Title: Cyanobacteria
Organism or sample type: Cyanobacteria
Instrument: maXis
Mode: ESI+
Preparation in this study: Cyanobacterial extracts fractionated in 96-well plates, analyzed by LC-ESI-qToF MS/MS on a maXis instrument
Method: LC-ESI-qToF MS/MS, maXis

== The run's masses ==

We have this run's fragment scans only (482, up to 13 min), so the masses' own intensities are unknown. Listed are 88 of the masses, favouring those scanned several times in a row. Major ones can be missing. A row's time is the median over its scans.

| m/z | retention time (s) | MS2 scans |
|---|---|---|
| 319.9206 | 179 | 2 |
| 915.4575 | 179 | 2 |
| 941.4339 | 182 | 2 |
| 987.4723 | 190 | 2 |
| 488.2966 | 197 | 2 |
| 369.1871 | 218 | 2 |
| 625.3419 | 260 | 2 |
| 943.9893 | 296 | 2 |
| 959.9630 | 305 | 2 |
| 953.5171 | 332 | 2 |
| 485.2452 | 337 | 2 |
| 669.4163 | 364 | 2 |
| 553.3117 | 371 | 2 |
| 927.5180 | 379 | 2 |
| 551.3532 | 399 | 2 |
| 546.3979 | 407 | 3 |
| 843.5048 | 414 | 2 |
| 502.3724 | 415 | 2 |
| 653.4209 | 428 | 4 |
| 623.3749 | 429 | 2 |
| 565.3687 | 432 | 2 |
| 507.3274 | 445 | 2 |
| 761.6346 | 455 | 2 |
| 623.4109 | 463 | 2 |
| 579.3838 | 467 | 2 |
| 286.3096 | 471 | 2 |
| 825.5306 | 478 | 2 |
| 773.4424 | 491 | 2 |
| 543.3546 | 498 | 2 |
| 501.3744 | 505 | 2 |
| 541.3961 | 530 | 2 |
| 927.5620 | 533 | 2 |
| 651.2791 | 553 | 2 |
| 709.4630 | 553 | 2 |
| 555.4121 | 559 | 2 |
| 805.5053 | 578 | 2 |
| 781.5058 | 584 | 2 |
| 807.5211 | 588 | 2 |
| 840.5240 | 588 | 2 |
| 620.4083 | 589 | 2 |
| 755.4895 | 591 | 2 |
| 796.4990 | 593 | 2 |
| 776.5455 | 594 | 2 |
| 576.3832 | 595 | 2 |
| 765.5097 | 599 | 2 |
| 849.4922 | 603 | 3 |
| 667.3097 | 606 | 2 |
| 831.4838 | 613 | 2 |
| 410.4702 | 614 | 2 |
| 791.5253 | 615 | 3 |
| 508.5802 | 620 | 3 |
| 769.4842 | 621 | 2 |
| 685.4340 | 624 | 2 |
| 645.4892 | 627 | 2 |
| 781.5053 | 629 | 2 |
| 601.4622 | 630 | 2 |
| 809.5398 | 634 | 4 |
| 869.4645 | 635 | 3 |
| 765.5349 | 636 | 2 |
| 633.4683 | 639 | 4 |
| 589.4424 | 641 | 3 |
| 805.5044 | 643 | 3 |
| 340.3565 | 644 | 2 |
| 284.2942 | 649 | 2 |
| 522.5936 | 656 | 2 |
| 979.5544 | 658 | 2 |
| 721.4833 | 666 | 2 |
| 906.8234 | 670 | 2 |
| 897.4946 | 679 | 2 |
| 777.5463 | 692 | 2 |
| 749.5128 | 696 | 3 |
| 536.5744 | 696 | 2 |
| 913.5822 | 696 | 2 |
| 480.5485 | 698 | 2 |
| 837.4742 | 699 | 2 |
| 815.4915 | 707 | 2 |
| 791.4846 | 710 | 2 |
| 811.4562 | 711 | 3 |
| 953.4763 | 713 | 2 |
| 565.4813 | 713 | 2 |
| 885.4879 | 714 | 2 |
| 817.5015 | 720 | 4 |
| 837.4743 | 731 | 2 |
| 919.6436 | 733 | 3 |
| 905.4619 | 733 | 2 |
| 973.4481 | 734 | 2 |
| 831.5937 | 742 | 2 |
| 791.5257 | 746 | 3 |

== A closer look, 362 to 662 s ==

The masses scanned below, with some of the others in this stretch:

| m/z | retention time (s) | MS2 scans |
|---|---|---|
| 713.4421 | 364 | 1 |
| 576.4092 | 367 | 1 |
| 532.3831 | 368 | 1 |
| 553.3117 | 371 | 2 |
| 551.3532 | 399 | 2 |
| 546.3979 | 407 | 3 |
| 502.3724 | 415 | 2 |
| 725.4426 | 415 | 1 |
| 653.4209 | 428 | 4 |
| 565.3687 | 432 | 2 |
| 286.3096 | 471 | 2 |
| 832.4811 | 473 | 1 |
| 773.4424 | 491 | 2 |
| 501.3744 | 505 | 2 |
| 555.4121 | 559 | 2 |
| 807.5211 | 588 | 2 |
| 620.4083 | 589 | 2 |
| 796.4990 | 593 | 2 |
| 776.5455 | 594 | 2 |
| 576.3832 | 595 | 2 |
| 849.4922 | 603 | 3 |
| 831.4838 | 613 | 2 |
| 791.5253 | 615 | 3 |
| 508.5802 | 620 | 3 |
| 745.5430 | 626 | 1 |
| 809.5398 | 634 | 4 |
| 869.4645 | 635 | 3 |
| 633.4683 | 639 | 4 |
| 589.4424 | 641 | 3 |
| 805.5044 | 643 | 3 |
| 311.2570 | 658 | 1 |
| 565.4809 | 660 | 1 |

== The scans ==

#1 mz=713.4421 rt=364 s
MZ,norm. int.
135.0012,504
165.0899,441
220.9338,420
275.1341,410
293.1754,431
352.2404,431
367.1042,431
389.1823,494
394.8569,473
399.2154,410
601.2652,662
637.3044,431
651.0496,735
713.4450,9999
Best ion formula, uncertain: C36H66NaO12+. Another ion of the same compound would help confirm this.

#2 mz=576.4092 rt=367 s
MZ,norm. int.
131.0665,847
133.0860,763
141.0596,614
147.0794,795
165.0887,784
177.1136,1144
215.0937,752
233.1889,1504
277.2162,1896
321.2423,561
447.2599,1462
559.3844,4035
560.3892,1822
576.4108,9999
Best ion formula, uncertain: C30H58NO9+. Another ion of the same compound would help confirm this.
Peaks:
  m/z 133.0860 C6H13O3+
  m/z 147.0794 C10H11O+
  m/z 177.1136 C8H17O4+
  m/z 233.1889 C16H25O+
  m/z 277.2162 C18H29O2+
  m/z 447.2599 C22H39O9+
  m/z 559.3844 C30H55O9+ loss of NH3
  m/z 576.4108 C30H58NO9+ precursor

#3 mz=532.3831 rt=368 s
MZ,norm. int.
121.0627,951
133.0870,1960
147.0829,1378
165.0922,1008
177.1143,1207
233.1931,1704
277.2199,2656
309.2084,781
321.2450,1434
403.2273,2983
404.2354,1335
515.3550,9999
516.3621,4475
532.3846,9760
Tentatively CC(C)(C)CC(C)(C)c1ccc(OCCOCCOCCOCCOCCOCCOCCO)cc1 or a related isomer (C28H50O8, [M+NH4]+).
Possible structures for C28H50O8 [M+NH4]+ (probability):
  CC(C)(C)CC(C)(C)c1ccc(OCCOCCOCCOCCOCCOCCOCCO)cc1 (0.42)
  CCCCCC(C)(C)c1ccc(OCCOCCOCCOCCOCCOCCOCCO)cc1 (0.04)
  other (0.54)
Peaks:
  m/z 165.0922 C10H13O2+
  m/z 515.3550 C28H51O8+ loss of NH3
  m/z 532.3846 C28H54NO8+ precursor

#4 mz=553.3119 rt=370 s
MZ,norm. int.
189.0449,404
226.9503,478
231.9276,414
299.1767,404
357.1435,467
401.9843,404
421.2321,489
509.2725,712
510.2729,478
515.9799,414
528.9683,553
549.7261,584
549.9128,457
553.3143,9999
Comes out with scan 3, and the two masses fit one molecule, C28H50O8, as [M+NH4]+ there and [M+K]+ here. That would make the ion C28H50KO8+.

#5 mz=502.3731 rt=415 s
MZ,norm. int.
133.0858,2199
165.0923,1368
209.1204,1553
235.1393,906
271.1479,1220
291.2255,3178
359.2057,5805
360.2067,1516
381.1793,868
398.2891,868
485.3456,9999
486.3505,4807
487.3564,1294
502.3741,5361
Best ion formula, uncertain: C27H52NO7+. Another ion of the same compound would help confirm this.
Peaks:
  m/z 165.0923 C10H13O2+
  m/z 359.2057 C18H31O7+
  m/z 398.2891 C22H40NO5+
  m/z 485.3456 C27H49O7+ loss of NH3
  m/z 502.3741 C27H52NO7+ precursor

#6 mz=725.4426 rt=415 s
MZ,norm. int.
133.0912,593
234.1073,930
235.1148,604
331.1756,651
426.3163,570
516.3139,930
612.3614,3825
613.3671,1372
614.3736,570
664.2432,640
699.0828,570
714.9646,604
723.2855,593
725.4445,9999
Ion C38H62N4NaO8+, likely [M+Na]+ of C38H62N4O8; structure open. A better scan would help confirm this.

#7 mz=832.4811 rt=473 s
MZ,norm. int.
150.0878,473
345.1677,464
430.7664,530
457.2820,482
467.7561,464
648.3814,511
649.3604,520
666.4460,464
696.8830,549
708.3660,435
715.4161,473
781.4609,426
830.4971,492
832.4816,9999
Ion C44H67N5NaO9+, likely [M+Na]+ of C44H67N5O9; structure open. Another ion of the same compound would help confirm this.

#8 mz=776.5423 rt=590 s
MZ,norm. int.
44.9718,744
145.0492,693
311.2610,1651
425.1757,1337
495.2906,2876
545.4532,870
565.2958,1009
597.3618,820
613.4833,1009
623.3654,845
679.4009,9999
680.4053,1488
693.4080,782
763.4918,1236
Best ion formula, uncertain: C41H79NO10P+. Some main peaks are unassigned, so the spectrum may be mixed.

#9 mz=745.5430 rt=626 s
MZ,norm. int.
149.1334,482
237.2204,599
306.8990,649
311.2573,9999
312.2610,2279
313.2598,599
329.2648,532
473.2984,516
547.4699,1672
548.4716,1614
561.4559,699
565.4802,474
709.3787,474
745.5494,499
Best ion formula, uncertain: C41H78O9P+.
Peaks:
  m/z 149.1334 C11H17+
  m/z 237.2204 C16H29O+
  m/z 311.2573 C19H35O3+
  m/z 329.2648 C19H37O4+
  m/z 473.2984 C25H46O6P+
  m/z 561.4559 C35H61O5+

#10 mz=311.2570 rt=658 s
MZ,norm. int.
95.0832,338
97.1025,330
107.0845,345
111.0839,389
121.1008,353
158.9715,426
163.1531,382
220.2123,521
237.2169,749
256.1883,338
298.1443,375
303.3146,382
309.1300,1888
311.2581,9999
Best ion formula, uncertain: C19H35O3+. May be an in-source fragment.

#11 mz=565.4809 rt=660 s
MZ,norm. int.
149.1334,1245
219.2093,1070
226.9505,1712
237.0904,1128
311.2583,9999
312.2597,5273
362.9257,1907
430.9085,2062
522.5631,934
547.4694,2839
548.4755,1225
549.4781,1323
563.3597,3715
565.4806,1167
Best ion formula, uncertain: C35H65O5+.

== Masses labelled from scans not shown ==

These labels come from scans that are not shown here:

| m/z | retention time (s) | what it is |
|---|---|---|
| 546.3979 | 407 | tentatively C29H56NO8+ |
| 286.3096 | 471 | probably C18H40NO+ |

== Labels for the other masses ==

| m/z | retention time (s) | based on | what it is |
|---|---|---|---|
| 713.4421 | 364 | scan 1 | tentatively C36H66NaO12+ |
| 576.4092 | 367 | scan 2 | tentatively C30H58NO9+ |
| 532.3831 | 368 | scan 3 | tentatively CC(C)(C)CC(C)(C)c1ccc(OCCOCCOCCOCCOCCOCCOCCO)cc1 or an isomer, C28H50O8 [M+NH4]+, usually a lab contaminant |
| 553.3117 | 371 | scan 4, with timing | probably [M+K]+ of the molecule that gives 532.3831 (C28H50O8), usually a lab contaminant |
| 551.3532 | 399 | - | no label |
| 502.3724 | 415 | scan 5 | tentatively C27H52NO7+ |
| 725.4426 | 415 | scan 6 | probably C38H62N4O8 [M+Na]+ |
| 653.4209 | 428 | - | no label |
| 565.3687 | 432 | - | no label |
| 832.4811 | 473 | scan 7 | probably C44H67N5O9 [M+Na]+ |
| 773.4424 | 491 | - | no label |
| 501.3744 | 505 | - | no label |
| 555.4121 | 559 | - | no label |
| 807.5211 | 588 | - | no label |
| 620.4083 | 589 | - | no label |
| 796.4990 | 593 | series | probably an ethoxylated polymer, in a series 44.026 Da apart in neutral mass |
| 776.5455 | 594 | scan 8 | tentatively C41H79NO10P+ (the spectrum may be mixed) |
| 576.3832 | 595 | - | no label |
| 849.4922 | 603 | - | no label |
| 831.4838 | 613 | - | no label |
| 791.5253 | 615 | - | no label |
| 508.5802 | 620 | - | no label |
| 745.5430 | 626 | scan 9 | tentatively C41H78O9P+ |
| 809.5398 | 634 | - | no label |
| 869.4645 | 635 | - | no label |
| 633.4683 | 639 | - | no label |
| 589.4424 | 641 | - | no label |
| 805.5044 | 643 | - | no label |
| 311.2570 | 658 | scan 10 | tentatively C19H35O3+ |
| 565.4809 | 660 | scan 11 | tentatively C35H65O5+ |

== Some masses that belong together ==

- At 368 s, 2 masses probably come from one molecule, tentatively CC(C)(C)CC(C)(C)c1ccc(OCCOCCOCCOCCOCCOCCOCCO)cc1 or an isomer (C28H50O8), usually a lab contaminant: 532.3831 [M+NH4]+ and 553.3117 [M+K]+.